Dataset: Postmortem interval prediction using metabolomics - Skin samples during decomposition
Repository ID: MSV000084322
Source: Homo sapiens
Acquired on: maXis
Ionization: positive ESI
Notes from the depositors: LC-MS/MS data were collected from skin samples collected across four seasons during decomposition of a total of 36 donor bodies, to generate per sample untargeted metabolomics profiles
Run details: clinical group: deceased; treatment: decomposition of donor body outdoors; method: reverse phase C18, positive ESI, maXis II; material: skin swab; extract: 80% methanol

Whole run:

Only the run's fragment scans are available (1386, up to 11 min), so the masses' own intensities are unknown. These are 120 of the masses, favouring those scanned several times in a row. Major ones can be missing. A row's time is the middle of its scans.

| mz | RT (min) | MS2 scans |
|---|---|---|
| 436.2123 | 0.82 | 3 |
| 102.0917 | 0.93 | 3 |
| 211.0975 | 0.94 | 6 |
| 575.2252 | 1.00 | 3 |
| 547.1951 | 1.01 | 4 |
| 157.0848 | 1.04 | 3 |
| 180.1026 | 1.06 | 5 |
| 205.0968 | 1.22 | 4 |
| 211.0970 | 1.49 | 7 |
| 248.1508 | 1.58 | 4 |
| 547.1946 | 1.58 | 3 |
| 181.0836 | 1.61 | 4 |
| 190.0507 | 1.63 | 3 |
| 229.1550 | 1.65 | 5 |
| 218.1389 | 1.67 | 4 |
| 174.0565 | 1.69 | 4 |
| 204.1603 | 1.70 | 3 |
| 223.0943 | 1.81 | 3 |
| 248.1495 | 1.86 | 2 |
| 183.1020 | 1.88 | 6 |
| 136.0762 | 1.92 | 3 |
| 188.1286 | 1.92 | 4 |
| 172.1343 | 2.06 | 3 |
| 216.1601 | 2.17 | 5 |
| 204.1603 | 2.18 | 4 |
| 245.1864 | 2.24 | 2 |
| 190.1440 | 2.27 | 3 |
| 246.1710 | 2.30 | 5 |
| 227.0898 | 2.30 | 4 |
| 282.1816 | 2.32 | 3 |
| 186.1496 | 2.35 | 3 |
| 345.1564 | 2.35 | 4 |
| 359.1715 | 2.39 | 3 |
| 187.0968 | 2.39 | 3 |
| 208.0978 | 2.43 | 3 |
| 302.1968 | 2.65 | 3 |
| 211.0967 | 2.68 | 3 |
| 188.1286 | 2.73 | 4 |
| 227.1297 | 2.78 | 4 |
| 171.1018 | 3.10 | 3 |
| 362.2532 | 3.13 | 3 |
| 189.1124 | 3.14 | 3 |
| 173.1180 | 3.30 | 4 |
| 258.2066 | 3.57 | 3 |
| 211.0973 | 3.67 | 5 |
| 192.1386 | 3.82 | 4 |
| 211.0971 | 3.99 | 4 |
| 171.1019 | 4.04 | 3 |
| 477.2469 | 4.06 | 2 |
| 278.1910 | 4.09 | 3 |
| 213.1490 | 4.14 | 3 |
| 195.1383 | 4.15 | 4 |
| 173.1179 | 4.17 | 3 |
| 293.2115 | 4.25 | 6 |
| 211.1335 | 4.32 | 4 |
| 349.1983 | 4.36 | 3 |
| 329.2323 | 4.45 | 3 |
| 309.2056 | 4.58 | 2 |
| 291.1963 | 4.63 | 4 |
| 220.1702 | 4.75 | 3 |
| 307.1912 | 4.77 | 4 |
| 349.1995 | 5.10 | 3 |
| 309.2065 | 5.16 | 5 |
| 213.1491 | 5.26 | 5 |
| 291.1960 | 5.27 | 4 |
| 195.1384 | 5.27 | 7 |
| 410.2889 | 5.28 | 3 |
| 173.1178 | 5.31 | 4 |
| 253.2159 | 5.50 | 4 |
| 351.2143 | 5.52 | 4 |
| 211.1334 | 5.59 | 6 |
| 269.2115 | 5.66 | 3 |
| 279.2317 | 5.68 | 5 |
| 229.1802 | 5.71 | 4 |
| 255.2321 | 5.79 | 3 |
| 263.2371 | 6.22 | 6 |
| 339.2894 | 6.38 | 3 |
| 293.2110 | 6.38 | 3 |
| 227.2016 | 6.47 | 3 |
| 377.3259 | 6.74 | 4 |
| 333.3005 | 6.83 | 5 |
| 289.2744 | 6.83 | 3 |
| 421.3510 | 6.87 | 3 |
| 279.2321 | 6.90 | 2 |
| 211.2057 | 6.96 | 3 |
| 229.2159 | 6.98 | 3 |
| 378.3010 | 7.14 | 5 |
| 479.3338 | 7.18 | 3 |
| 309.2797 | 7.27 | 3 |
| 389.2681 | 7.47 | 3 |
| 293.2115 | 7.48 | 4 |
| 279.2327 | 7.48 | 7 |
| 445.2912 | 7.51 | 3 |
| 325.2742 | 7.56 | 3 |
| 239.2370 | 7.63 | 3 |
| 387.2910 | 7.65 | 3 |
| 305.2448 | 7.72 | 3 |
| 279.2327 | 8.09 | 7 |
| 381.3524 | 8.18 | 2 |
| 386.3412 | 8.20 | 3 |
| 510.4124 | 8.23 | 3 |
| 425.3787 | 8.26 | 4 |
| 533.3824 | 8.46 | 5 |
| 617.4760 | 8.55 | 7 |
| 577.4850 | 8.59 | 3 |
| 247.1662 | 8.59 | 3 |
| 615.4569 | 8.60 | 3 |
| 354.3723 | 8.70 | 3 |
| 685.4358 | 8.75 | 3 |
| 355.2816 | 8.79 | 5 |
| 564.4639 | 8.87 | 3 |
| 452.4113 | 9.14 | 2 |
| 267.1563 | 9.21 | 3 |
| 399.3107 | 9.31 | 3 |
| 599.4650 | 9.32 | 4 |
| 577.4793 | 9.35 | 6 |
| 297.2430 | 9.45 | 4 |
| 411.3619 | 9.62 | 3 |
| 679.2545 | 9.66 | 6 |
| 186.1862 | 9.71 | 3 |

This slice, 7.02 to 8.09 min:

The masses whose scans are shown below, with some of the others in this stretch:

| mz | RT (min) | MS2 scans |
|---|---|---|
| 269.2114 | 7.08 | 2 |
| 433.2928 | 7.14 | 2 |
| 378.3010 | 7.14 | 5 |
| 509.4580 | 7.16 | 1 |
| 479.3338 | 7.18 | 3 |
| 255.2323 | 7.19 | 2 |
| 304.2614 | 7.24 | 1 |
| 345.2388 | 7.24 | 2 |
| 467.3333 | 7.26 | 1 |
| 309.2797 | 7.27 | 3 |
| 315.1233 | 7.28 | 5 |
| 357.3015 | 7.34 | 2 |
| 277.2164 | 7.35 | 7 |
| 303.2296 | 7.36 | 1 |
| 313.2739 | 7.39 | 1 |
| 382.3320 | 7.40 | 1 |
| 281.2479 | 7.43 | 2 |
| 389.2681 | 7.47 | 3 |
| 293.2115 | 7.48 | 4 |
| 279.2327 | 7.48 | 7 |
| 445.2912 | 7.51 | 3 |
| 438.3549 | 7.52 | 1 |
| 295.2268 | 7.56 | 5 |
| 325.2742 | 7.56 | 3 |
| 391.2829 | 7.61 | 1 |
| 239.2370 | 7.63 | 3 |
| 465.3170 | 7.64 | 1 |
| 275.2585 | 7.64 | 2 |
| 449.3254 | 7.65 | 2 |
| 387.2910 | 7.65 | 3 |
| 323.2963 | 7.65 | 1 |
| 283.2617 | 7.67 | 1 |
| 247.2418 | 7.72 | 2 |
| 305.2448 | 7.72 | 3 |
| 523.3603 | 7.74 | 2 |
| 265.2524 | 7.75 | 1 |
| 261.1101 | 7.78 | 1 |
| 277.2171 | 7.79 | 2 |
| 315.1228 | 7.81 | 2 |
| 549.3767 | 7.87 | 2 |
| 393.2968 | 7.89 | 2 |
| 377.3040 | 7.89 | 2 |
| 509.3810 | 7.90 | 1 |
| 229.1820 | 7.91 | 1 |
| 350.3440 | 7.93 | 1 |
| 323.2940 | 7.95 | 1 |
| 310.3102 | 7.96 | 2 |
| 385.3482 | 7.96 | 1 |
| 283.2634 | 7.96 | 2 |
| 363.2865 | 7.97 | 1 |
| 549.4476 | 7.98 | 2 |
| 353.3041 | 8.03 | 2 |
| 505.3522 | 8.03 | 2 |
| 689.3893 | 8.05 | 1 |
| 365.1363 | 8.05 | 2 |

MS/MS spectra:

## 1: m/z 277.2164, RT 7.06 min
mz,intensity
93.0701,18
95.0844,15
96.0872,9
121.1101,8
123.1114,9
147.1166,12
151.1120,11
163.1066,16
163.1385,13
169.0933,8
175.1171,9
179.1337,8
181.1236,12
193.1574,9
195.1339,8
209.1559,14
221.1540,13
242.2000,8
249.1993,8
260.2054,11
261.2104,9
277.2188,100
Best ion formula, uncertain: C18H29O2+.

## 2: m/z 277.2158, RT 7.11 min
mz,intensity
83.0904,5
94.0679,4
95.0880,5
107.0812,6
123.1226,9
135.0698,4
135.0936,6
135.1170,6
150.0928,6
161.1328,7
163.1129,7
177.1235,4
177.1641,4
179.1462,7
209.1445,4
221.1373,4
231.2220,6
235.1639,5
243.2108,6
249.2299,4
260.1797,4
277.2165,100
Best ion formula, uncertain: C18H29O2+. This scan alone may not settle the call.

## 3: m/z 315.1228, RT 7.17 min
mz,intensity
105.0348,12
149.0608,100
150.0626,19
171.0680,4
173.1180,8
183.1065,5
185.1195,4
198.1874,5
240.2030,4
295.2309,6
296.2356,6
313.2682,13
Tentatively Diethylene glycol dibenzoate, O=C(OCCOCCOC(=O)c1ccccc1)c1ccccc1 or a related isomer (C18H18O5, [M+H]+).
Fragment ions:
- 149.0608 = C9H9O2+ loss of C9H10O3
- 105.0348 = C7H5O+
Possible structures for C18H18O5 [M+H]+ (probability):
- Diethylene glycol dibenzoate, O=C(OCCOCCOC(=O)c1ccccc1)c1ccccc1 (43%)
- not listed (57%)

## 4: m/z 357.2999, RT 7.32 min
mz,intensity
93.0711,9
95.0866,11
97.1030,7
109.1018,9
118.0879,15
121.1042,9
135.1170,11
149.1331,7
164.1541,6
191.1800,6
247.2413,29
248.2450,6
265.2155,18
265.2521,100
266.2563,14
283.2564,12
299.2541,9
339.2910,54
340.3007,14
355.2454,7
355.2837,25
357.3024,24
Ion C21H41O4+, likely [M+H]+ of C21H40O4; structure open. Likely class: Glycerolipids.
Fragment ions:
- 357.3024 = precursor
- 339.2910 = C21H39O3+ loss of H2O
- 265.2521 = C18H33O+ loss of C3H8O3
- 247.2413 = C18H31+
- 191.1800 = C14H23+
- 149.1331 = C11H17+
- 135.1170 = C10H15+
- 109.1018 = C8H13+
- 97.1030 = C7H13+
- 95.0866 = C7H11+
- 93.0711 = C7H9+

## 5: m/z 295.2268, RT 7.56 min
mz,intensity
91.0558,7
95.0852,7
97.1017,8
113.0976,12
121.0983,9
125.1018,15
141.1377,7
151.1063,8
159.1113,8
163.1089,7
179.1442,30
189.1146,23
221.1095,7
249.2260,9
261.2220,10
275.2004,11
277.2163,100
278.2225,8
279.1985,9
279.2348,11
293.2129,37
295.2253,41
Composition C18H31O3+; not identified further.
Fragment ions:
- 295.2253 = precursor
- 279.1985 = C17H27O3+ loss of CH4
- 277.2163 = C18H29O2+ loss of H2O
- 179.1442 = C12H19O+ loss of C6H12O2
- 113.0976 = C7H13O+ loss of C11H18O2
- 97.1017 = C7H13+ loss of C11H18O3
- 95.0852 = C7H11+
- 91.0558 = C7H7+

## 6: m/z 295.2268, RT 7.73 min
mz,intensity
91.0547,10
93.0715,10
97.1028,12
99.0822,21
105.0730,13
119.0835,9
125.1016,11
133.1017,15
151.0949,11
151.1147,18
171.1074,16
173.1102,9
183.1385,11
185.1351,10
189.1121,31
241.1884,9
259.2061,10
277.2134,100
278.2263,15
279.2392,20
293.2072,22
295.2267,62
Composition C18H31O3+; not identified further.
Fragment ions:
- 295.2267 = precursor
- 277.2134 = C18H29O2+ loss of H2O
- 259.2061 = C18H27O+ loss of 2 H2O
- 183.1385 = C11H19O2+ loss of C7H12O
- 133.1017 = C10H13+ loss of C8H18O3
- 99.0822 = C6H11O+ loss of C12H20O2
- 97.1028 = C7H13+ loss of C11H18O3
- 93.0715 = C7H9+
- 91.0547 = C7H7+

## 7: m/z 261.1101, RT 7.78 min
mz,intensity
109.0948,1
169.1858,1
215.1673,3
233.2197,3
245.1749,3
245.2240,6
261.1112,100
Best ion formula, uncertain: C13H18NaO4+. This ion alone may not settle the call.

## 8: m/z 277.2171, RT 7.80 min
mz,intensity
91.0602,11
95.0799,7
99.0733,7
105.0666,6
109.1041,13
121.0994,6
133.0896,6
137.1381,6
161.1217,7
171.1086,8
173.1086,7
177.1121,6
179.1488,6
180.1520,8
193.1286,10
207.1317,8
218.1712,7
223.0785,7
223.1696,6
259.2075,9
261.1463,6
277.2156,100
Best ion formula, uncertain: C18H29O2+. This scan alone may not settle the call.

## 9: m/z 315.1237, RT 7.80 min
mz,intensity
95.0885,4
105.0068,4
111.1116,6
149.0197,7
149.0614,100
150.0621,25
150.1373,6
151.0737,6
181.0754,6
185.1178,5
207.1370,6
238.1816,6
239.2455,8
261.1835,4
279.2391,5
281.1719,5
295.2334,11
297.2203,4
[M+H]+ of C18H18O5, probably Diethylene glycol dibenzoate, O=C(OCCOCCOC(=O)c1ccccc1)c1ccccc1. This scan alone may not settle the call.
Fragment ions:
- 151.0737 = C9H11O2+ loss of C9H8O3
- 149.0614 = C9H9O2+ loss of C9H10O3
Possible structures for C18H18O5 [M+H]+ (probability):
- Diethylene glycol dibenzoate, O=C(OCCOCCOC(=O)c1ccccc1)c1ccccc1 (87%)
- not listed (13%)

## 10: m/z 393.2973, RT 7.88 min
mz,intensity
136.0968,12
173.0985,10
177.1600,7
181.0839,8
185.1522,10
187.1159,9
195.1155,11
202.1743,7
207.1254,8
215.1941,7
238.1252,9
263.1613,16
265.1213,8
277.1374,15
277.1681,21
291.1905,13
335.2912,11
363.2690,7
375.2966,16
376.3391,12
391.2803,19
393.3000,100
Best ion formula, uncertain: C24H41O4+. This scan alone may not settle the call.

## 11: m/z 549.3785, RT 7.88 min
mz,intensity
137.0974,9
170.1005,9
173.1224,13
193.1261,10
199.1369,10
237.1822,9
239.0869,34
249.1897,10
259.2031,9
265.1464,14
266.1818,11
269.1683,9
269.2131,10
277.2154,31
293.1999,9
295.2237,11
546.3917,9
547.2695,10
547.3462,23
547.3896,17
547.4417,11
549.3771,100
Composition C30H54NaO7+; not identified further. This ion alone may not settle the call.

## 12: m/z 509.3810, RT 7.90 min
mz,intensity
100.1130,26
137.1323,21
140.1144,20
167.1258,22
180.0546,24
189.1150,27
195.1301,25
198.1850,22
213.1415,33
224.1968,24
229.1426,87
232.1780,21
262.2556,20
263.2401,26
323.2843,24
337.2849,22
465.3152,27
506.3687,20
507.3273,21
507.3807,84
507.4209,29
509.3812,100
Best ion formula, uncertain: C30H53O6+. This scan alone may not settle the call. Much of the strong signal is not assigned to this ion.

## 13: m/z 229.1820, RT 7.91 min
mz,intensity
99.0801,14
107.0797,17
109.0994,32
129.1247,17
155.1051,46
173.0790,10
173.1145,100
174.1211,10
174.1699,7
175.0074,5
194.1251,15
Composition C13H25O3+; not identified further. This scan alone may not settle the call. Much of the strong signal is not assigned to this ion.

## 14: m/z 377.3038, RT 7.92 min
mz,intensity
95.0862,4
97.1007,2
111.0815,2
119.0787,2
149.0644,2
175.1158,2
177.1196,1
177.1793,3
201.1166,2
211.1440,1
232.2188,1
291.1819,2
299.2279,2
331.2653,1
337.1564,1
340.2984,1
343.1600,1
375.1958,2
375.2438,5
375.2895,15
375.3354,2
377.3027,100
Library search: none. No formula scored well. Fragments with one fitting formula: 97.1007 C7H13+, 95.0862 C7H11+.

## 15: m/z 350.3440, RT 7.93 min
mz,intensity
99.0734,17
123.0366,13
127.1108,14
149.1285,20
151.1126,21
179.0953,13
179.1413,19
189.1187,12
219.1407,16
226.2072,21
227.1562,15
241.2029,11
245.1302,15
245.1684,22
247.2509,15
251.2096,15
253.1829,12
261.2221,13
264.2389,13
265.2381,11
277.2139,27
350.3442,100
Best ion formula, uncertain: C23H44NO+. This scan alone may not settle the call.

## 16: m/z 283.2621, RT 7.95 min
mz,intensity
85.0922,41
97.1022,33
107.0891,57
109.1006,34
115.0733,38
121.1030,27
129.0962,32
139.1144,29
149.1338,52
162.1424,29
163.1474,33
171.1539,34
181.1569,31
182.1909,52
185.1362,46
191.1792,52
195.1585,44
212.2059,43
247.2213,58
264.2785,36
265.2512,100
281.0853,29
Best ion formula, uncertain: C18H35O2+.

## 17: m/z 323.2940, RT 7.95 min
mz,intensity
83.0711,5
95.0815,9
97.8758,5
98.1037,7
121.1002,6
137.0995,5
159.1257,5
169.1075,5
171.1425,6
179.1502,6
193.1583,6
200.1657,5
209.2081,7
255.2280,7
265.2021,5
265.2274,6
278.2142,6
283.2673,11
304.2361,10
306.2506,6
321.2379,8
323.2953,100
Composition C21H39O2+; not identified further. This ion alone may not settle the call.

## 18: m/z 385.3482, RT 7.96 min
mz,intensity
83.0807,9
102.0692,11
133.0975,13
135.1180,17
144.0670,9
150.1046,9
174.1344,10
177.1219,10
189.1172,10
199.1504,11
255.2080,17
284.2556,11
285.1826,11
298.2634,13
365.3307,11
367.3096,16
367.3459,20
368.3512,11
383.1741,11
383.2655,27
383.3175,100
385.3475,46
Best ion formula, uncertain: C27H45O+. This scan alone may not settle the call. Much of the strong signal is not assigned to this ion.

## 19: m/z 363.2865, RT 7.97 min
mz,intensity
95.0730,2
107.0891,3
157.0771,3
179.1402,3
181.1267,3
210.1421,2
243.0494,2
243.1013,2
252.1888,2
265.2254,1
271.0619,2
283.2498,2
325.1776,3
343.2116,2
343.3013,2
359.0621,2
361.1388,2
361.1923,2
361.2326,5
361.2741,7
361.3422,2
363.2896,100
Best ion formula, uncertain: C21H40NaO3+. This ion alone may not settle the call.

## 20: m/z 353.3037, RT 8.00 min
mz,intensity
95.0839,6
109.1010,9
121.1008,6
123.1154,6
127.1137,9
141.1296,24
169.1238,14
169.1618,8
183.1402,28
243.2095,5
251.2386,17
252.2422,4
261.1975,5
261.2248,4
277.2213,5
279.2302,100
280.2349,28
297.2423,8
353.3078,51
Best ion formula, uncertain: C22H41O3+. This scan alone may not settle the call.
Fragment ions:
- 353.3078 = precursor
- 297.2423 = C18H33O3+ loss of C4H8
- 279.2302 = C18H31O2+ loss of C4H10O
- 251.2386 = C17H31O+ loss of C5H10O2
- 169.1238 = C10H17O2+ loss of C12H24O
- 123.1154 = C9H15+
- 121.1008 = C9H13+
- 109.1010 = C8H13+
- 95.0839 = C7H11+
Possible structures for C22H40O3 [M+H]+ (probability):
- tert-butyl 9-oxooctadec-10-enoate, CCCCCCCC=CC(=O)CCCCCCCC(=O)OC(C)(C)C (10%)
- not listed (90%)

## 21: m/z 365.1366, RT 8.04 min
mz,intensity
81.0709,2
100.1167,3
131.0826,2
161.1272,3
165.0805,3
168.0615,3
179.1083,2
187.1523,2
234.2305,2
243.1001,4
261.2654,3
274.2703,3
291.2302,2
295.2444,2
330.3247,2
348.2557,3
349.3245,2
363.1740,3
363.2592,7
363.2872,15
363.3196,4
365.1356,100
Composition C20H22NaO5+; not identified further. This ion alone may not settle the call.

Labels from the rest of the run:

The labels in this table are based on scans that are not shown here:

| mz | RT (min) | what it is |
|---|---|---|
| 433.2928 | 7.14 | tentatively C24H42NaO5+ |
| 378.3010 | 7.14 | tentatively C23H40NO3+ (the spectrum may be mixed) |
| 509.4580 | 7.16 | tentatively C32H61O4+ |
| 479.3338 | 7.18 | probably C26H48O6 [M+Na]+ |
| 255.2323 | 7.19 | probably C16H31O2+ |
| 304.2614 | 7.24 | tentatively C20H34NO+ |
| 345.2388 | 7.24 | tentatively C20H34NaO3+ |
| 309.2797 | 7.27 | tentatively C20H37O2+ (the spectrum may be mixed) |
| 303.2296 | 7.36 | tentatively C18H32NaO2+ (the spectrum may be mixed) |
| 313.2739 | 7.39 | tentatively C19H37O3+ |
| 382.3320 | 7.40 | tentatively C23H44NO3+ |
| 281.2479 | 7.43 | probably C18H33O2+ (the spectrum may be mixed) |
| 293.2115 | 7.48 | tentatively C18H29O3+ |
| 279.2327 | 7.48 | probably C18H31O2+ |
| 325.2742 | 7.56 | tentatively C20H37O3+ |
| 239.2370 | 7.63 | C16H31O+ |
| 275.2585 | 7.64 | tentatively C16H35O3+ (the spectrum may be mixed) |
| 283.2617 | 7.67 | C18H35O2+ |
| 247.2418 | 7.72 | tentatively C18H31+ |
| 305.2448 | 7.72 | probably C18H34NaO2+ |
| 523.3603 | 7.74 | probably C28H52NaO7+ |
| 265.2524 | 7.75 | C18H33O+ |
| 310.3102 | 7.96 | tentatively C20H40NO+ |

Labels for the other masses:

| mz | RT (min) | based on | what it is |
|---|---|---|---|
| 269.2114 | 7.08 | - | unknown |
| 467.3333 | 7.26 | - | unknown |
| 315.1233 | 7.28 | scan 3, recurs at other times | tentatively Diethylene glycol dibenzoate or an isomer, C18H18O5 [M+H]+, usually a lab contaminant (perhaps background, or a peak's tail) |
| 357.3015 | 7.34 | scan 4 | probably C21H40O4 [M+H]+ |
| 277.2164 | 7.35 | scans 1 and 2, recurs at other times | tentatively C18H29O2+ (perhaps background, or a peak's tail) |
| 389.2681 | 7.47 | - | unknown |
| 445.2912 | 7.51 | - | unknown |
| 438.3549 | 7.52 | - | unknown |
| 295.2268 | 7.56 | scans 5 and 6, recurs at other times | C18H31O3+ (perhaps background, or a peak's tail) |
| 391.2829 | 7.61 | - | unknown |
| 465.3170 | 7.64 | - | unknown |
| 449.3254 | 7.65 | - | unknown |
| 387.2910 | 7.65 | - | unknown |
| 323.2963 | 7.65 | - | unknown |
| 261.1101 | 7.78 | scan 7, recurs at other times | tentatively C13H18NaO4+ (perhaps background, or a peak's tail) |
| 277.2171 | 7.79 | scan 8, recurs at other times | tentatively C18H29O2+ (perhaps background, or a peak's tail) |
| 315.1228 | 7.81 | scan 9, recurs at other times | likely Diethylene glycol dibenzoate, C18H18O5 [M+H]+, usually a lab contaminant (perhaps background, or a peak's tail) |
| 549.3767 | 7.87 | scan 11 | probably C30H54NaO7+ |
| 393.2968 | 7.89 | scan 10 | tentatively C24H41O4+ |
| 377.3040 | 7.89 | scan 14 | unknown |
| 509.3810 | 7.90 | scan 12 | tentatively C30H53O6+ (the spectrum may be mixed) |
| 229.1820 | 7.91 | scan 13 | probably C13H25O3+ (the spectrum may be mixed) |
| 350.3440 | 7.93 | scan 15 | tentatively C23H44NO+ |
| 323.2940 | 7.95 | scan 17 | probably C21H39O2+ |
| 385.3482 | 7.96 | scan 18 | tentatively C27H45O+ (the spectrum may be mixed) |
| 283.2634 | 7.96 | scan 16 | tentatively C18H35O2+ |
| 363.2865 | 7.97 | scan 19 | tentatively C21H40NaO3+ |
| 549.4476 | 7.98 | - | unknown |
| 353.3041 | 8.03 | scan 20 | tentatively C22H41O3+ |
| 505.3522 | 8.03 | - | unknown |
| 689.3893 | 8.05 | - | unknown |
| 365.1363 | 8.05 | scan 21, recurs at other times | probably C20H22NaO5+ (perhaps background, or a peak's tail) |